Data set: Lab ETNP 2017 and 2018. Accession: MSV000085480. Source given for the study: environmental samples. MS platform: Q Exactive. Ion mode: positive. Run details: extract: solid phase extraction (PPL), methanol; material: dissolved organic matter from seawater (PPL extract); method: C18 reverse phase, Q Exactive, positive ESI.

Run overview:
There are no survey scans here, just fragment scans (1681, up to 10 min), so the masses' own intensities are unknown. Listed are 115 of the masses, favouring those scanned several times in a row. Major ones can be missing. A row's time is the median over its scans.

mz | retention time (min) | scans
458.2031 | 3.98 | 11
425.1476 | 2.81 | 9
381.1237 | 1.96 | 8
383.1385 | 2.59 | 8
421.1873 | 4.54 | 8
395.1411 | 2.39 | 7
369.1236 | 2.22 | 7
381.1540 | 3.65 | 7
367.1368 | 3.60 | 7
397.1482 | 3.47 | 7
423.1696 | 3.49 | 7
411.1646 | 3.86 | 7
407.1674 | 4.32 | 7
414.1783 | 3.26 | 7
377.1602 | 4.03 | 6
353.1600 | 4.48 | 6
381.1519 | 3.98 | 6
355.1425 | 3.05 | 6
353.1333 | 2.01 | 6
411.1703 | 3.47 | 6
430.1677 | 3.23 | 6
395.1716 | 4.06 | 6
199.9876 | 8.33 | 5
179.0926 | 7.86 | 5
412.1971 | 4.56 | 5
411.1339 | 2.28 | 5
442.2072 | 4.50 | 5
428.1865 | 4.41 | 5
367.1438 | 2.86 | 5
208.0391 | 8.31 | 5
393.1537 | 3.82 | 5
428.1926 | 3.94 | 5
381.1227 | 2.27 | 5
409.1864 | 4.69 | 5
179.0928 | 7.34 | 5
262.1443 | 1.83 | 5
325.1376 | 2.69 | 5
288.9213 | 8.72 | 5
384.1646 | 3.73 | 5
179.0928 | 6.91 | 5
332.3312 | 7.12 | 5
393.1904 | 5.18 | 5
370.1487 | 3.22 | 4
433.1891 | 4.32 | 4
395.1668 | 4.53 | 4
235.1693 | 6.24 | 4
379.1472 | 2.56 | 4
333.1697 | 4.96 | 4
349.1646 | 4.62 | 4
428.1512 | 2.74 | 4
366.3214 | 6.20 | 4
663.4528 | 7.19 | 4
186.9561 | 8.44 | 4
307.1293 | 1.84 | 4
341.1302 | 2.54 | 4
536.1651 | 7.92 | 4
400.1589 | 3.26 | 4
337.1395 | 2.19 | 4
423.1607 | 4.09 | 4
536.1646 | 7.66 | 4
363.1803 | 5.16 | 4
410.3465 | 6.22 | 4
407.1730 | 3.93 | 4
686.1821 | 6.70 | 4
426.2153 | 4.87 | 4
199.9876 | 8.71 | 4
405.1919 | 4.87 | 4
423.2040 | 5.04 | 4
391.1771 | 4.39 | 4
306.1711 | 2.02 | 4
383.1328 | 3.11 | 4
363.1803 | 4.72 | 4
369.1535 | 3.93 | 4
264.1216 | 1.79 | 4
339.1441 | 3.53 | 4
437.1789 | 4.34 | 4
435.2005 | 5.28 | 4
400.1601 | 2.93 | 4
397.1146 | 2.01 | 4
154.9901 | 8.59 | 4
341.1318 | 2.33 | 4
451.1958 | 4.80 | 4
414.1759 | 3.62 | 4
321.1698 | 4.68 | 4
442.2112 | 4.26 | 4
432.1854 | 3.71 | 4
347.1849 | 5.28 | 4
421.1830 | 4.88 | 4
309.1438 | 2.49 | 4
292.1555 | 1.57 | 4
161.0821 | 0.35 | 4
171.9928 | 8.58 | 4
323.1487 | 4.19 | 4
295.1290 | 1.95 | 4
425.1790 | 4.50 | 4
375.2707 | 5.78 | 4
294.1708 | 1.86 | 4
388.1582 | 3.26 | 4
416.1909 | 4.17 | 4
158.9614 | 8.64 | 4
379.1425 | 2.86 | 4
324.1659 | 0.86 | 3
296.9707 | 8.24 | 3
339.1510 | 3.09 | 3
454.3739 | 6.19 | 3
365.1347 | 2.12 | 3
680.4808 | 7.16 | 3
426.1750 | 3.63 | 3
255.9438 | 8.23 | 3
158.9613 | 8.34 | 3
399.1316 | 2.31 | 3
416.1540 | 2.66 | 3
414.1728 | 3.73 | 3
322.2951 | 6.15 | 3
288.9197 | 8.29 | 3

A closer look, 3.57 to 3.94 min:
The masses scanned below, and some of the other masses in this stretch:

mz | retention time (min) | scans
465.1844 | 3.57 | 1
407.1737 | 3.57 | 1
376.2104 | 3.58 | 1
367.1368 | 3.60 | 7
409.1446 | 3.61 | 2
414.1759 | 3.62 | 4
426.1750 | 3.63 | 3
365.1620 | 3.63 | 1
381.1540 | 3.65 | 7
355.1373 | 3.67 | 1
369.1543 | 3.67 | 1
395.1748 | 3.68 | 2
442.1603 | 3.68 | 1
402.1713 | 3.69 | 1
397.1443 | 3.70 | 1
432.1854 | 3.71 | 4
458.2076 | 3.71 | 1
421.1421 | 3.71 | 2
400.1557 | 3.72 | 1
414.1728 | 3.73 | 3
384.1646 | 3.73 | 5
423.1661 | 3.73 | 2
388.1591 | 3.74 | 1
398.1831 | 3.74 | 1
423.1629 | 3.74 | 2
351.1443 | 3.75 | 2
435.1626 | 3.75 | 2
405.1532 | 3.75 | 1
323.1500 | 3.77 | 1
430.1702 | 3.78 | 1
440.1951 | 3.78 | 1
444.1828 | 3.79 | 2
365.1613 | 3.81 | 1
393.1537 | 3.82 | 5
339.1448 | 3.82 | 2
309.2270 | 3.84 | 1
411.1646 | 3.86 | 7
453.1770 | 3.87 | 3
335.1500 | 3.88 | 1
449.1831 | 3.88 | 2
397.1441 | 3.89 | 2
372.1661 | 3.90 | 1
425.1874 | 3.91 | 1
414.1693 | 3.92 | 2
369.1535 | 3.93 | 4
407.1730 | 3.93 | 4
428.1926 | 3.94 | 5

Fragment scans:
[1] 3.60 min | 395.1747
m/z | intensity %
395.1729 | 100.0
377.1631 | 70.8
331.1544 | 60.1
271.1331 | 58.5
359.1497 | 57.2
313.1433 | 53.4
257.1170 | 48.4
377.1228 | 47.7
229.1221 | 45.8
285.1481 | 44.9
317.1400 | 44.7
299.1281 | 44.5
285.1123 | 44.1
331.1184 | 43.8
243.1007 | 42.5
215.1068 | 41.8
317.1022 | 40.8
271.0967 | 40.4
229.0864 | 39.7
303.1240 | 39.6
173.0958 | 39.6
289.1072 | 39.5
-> Likely calcium adduct ion: CaC14H33N3O5S+.

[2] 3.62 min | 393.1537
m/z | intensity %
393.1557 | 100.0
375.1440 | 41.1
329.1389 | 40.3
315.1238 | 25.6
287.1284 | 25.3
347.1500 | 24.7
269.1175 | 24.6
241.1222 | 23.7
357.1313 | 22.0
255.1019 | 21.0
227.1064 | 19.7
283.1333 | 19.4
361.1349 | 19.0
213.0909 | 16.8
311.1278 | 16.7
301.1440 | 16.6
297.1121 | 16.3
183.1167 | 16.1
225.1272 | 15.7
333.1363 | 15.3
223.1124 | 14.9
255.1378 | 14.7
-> Ion C20H25O8+, likely [M+H]+ of C20H24O8; structure open.
Peaks:
- 183.1167 = C14H15+
- 213.0909 = C14H13O2+
- 223.1124 = C16H15O+
- 225.1272 = C16H17O+
- 227.1064 = C15H15O2+
- 241.1222 = C16H17O2+
- 255.1019 = C16H15O3+
- 255.1378 = C17H19O2+
- 269.1175 = C17H17O3+
- 283.1333 = C18H19O3+
- 287.1284 = C17H19O4+
- 297.1121 = C18H17O4+
- 301.1440 = C18H21O4+
- 311.1278 = C19H19O4+
- 329.1389 = C19H21O5+
- 347.1500 = C19H23O6+
- 375.1440 = C20H23O7+
- 393.1557 = precursor

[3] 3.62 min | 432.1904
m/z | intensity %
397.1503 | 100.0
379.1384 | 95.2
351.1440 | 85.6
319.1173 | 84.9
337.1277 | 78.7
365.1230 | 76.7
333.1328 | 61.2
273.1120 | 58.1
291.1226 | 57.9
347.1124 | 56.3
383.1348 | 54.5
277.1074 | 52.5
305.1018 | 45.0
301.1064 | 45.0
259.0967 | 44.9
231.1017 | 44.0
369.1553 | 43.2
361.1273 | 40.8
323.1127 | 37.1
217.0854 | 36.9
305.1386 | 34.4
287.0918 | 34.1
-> No annotation.

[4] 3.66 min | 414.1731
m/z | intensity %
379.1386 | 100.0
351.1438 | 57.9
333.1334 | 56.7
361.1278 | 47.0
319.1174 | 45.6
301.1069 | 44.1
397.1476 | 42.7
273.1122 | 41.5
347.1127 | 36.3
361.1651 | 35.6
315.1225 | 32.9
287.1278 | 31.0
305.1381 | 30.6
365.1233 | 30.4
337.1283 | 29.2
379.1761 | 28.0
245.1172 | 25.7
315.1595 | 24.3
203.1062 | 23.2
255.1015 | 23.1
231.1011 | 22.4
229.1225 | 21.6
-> Precursor loses NH3 to 397.1476.

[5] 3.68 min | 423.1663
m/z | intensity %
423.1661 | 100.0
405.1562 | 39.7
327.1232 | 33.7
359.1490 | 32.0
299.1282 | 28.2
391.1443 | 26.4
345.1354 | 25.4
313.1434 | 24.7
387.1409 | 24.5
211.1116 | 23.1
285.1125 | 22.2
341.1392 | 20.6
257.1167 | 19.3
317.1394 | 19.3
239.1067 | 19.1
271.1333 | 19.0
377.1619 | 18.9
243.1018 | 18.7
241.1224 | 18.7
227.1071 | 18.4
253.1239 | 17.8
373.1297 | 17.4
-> Ion C21H27O9+, likely [M+H]+ of C21H26O9; structure open.
Peaks:
- 211.1116 = C15H15O+
- 227.1071 = C15H15O2+
- 239.1067 = C16H15O2+
- 241.1224 = C16H17O2+
- 243.1018 = C15H15O3+
- 257.1167 = C16H17O3+
- 271.1333 = C17H19O3+
- 285.1125 = C17H17O4+
- 299.1282 = C18H19O4+
- 313.1434 = C19H21O4+
- 317.1394 = C18H21O5+
- 327.1232 = C19H19O5+
- 341.1392 = C20H21O5+
- 359.1490 = C20H23O6+
- 423.1661 = precursor

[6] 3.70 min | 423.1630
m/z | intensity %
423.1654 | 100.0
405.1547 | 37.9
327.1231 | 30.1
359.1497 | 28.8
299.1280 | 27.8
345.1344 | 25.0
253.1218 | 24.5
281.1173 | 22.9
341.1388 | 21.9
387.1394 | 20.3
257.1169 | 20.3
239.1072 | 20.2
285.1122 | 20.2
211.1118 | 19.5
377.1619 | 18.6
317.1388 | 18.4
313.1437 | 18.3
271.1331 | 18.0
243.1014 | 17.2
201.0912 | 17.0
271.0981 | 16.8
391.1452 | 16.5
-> Ion C21H27O9+, likely [M+H]+ of C21H26O9; structure open. Class: Prenol lipids.
Peaks:
- 201.0912 = C13H13O2+
- 211.1118 = C15H15O+
- 239.1072 = C16H15O2+
- 243.1014 = C15H15O3+
- 253.1218 = C17H17O2+
- 257.1169 = C16H17O3+
- 271.1331 = C17H19O3+
- 281.1173 = C18H17O3+
- 285.1122 = C17H17O4+
- 299.1280 = C18H19O4+
- 313.1437 = C19H21O4+
- 317.1388 = C18H21O5+
- 327.1231 = C19H19O5+
- 341.1388 = C20H21O5+
- 345.1344 = C19H21O6+
- 359.1497 = C20H23O6+
- 405.1547 = C21H25O8+
- 423.1654 = precursor

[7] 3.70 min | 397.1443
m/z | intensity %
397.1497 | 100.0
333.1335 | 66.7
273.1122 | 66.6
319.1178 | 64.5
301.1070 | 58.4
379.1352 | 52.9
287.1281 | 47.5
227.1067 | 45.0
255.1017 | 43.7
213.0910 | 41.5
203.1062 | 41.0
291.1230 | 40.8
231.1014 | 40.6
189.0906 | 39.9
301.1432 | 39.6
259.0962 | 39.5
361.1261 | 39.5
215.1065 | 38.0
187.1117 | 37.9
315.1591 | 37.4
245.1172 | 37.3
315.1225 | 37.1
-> Likely calcium adduct ion: CaC14H31NO7S+.

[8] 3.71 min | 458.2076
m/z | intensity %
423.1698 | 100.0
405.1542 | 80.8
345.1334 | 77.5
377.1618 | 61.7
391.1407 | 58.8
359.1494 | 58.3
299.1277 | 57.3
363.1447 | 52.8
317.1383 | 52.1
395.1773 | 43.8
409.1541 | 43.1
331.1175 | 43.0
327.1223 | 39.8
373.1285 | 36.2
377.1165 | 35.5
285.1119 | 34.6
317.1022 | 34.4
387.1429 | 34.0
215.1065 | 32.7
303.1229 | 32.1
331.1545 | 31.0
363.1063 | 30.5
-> Likely metal adduct ion.

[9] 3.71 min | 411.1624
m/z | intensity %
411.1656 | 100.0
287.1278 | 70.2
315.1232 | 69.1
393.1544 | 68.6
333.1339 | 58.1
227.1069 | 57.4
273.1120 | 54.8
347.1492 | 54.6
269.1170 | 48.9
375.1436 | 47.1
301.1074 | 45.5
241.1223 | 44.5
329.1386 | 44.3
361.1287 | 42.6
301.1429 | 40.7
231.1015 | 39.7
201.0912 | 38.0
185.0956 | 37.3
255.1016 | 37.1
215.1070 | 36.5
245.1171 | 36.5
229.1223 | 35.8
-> Likely calcium adduct ion: CaC15H33NO7S+.

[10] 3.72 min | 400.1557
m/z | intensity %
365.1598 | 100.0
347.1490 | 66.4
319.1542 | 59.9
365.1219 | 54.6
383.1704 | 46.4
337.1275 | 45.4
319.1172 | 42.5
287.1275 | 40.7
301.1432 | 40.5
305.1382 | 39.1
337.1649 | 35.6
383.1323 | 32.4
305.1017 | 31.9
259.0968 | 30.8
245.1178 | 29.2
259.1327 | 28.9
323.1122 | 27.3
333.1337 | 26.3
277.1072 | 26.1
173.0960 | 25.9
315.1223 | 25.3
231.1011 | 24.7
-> Likely metal adduct ion.

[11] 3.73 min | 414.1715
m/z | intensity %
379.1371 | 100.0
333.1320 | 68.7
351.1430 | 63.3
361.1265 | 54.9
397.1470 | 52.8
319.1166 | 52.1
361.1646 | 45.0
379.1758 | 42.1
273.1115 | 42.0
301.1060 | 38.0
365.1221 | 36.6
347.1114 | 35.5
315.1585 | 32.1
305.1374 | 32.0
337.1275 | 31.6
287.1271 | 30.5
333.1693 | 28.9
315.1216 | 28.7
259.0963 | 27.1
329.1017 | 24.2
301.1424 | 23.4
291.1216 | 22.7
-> Likely metal adduct ion. A better scan would help confirm this.

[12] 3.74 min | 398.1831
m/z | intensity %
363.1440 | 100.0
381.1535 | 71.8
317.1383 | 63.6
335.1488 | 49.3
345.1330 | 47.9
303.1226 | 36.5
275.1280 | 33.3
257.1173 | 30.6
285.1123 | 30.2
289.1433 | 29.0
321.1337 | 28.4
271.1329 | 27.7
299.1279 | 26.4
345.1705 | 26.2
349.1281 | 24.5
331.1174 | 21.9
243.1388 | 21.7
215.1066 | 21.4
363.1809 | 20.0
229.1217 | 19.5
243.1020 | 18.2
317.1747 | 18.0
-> Not annotated.

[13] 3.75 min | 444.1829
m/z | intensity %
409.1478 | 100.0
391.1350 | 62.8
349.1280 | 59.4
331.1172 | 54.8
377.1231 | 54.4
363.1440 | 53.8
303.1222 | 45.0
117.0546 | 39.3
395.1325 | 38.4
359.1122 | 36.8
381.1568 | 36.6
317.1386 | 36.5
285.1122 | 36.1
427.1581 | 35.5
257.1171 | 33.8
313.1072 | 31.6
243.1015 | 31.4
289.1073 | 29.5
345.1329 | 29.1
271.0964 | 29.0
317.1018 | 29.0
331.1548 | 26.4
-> Likely metal adduct ion.

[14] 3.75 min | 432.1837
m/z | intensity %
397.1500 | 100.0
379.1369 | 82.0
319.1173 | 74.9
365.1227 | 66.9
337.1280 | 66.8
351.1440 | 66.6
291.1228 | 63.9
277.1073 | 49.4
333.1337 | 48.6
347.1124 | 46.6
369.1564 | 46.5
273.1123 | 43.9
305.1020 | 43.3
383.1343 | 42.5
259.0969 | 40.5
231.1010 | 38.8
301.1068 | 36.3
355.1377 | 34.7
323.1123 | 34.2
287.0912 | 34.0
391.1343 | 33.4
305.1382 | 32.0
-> Likely metal adduct ion.

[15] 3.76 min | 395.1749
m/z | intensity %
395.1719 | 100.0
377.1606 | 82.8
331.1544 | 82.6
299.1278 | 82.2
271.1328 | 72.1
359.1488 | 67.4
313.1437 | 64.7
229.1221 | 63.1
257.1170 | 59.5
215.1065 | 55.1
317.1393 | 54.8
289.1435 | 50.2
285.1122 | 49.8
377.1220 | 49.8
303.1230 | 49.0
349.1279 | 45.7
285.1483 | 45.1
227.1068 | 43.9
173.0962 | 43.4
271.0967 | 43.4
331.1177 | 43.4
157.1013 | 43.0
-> Likely calcium adduct ion: CaC16H34NO5Cl+.

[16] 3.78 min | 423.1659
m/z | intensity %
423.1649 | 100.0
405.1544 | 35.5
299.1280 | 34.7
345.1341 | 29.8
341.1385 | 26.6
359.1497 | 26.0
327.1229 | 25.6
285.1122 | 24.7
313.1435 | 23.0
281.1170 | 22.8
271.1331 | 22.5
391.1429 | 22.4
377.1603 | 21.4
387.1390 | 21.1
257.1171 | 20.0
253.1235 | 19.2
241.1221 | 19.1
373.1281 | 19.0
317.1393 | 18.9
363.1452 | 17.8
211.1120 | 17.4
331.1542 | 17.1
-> Ion C21H27O9+, likely [M+H]+ of C21H26O9; structure open.
Peaks:
- 211.1120 = C15H15O+
- 241.1221 = C16H17O2+
- 257.1171 = C16H17O3+
- 271.1331 = C17H19O3+
- 281.1170 = C18H17O3+
- 285.1122 = C17H17O4+
- 299.1280 = C18H19O4+
- 313.1435 = C19H21O4+
- 317.1393 = C18H21O5+
- 327.1229 = C19H19O5+
- 331.1542 = C19H23O5+
- 341.1385 = C20H21O5+
- 345.1341 = C19H21O6+
- 359.1497 = C20H23O6+
- 373.1281 = C20H21O7+
- 377.1603 = C20H25O7+
- 405.1544 = C21H25O8+
- 423.1649 = precursor

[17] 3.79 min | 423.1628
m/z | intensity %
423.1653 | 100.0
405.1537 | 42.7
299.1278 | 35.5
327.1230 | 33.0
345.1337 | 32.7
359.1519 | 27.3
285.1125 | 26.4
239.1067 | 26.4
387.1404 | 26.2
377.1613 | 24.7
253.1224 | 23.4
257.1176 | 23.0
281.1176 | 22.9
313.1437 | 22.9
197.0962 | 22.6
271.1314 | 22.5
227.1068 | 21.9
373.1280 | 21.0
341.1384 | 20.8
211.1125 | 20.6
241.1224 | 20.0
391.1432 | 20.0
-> Likely calcium adduct ion: CaC16H33NO7S+.

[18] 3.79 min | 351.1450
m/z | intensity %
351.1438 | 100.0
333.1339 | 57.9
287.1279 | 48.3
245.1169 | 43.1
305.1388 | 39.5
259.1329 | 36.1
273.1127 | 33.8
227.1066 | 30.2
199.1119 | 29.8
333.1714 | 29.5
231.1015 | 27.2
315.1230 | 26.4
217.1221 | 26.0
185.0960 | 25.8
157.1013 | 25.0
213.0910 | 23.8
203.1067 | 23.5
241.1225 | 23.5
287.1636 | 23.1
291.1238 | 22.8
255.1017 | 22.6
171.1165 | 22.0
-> Ion C18H23O7+, likely [M+H]+ of C18H22O7; structure open.
Peaks:
- 157.1013 = C12H13+
- 171.1165 = C13H15+
- 185.0960 = C13H13O+
- 199.1119 = C14H15O+
- 203.1067 = C13H15O2+
- 213.0910 = C14H13O2+
- 217.1221 = C14H17O2+
- 227.1066 = C15H15O2+
- 231.1015 = C14H15O3+
- 241.1225 = C16H17O2+
- 245.1169 = C15H17O3+
- 255.1017 = C16H15O3+
- 259.1329 = C16H19O3+
- 273.1127 = C16H17O4+
- 287.1279 = C17H19O4+
- 305.1388 = C17H21O5+
- 315.1230 = C18H19O5+
- 333.1339 = C18H21O6+
- 351.1438 = precursor

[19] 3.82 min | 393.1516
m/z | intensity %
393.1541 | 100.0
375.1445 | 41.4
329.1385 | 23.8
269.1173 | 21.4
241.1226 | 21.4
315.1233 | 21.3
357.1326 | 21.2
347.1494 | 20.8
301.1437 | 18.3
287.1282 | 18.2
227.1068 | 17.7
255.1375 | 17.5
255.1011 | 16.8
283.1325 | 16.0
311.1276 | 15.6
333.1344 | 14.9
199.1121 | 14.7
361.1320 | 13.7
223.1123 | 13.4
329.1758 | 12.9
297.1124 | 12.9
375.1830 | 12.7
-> Unassigned.

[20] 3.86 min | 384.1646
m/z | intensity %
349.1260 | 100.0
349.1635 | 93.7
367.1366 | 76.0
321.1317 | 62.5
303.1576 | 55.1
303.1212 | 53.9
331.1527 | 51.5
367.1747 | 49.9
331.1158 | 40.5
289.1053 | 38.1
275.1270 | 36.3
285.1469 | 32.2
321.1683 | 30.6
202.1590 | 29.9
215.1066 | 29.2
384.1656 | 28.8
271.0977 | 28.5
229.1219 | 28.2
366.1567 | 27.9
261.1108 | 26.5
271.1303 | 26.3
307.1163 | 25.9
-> Unassigned.

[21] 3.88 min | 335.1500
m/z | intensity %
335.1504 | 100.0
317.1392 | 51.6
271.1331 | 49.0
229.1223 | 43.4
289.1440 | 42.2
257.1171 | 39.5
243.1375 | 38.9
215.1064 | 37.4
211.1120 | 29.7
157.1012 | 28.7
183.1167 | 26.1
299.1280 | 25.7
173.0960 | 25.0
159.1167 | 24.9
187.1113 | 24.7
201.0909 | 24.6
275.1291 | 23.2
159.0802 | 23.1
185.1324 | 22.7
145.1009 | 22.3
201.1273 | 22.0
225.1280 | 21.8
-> Ion C18H23O6+, likely [M+H]+ of C18H22O6; structure open.
Peaks:
- 145.1009 = C11H13+
- 157.1012 = C12H13+
- 159.0802 = C11H11O+
- 159.1167 = C12H15+
- 173.0960 = C12H13O+
- 183.1167 = C14H15+
- 185.1324 = C14H17+
- 187.1113 = C13H15O+
- 201.0909 = C13H13O2+
- 201.1273 = C14H17O+
- 211.1120 = C15H15O+
- 215.1064 = C14H15O2+
- 225.1280 = C16H17O+
- 229.1223 = C15H17O2+
- 243.1375 = C16H19O2+
- 257.1171 = C16H17O3+
- 271.1331 = C17H19O3+
- 289.1440 = C17H21O4+
- 299.1280 = C18H19O4+
- 317.1392 = C18H21O5+
- 335.1504 = precursor

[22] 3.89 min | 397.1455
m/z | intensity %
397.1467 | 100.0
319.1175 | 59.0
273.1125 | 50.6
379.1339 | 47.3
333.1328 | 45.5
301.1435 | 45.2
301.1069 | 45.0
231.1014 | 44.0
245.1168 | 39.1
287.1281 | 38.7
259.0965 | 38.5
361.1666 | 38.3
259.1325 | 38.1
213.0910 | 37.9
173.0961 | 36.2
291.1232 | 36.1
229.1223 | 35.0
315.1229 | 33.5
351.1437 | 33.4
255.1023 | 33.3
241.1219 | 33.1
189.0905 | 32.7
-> Likely calcium adduct ion: CaC17H29N2O4S+.

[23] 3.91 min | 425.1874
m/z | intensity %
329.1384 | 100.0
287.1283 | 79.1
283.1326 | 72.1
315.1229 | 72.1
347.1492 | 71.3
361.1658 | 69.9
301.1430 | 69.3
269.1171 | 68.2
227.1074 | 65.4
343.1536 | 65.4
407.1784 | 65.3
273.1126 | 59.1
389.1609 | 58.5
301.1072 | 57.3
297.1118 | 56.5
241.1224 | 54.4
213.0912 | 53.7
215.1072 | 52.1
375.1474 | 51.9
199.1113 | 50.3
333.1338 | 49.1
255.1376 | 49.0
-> Likely calcium adduct ion: CaC17H37O7S+.

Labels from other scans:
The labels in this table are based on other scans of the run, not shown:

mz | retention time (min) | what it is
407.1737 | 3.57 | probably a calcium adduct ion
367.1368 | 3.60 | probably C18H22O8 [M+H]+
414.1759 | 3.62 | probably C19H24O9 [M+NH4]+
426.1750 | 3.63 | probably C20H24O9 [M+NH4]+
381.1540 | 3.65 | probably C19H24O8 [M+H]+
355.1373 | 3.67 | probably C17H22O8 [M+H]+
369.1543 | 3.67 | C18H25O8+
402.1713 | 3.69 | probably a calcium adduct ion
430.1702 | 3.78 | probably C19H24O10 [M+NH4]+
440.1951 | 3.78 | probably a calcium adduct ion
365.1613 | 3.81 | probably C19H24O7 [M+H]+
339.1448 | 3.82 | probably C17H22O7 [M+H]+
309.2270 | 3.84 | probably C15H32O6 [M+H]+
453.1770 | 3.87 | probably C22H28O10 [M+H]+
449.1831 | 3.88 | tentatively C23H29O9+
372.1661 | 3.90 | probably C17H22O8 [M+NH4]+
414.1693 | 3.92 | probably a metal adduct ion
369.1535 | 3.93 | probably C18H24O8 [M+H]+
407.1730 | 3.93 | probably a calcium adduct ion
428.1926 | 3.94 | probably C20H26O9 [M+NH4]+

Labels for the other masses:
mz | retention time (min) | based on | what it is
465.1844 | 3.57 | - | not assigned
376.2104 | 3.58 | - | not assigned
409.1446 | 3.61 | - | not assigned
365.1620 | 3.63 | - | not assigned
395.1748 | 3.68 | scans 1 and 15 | probably a calcium adduct ion
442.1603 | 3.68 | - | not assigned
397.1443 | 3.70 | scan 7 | probably a calcium adduct ion
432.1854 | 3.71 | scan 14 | probably a metal adduct ion
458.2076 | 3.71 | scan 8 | probably a metal adduct ion
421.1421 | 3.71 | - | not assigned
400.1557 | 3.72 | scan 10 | probably a metal adduct ion
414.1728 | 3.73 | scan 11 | probably a metal adduct ion
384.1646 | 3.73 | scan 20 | not assigned
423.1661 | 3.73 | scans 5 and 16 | probably C21H26O9 [M+H]+
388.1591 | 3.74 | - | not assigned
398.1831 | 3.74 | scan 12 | not assigned
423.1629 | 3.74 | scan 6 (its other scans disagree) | probably C21H26O9 [M+H]+
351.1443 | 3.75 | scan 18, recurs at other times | probably C18H22O7 [M+H]+ (perhaps background, or a peak's tail)
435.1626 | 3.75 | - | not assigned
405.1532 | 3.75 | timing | probably [M+H-H2O]+ of the molecule that gives 423.1629 (C21H26O9)
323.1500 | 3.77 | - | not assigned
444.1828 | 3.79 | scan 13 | probably a metal adduct ion
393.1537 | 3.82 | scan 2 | probably C20H24O8 [M+H]+
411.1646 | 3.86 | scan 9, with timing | probably [M+H]+ of the molecule that gives 428.1926 (C20H26O9)
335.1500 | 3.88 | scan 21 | probably C18H22O6 [M+H]+
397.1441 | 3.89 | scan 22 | probably a calcium adduct ion
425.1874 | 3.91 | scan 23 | probably a calcium adduct ion

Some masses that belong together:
- At 3.74 min, 2 masses probably come from one molecule, C21H26O9: 423.1629 [M+H]+ and 405.1532 [M+H-H2O]+.
- At 3.94 min, 2 masses probably come from one molecule, C20H26O9: 428.1926 [M+NH4]+ and 411.1646 [M+H]+.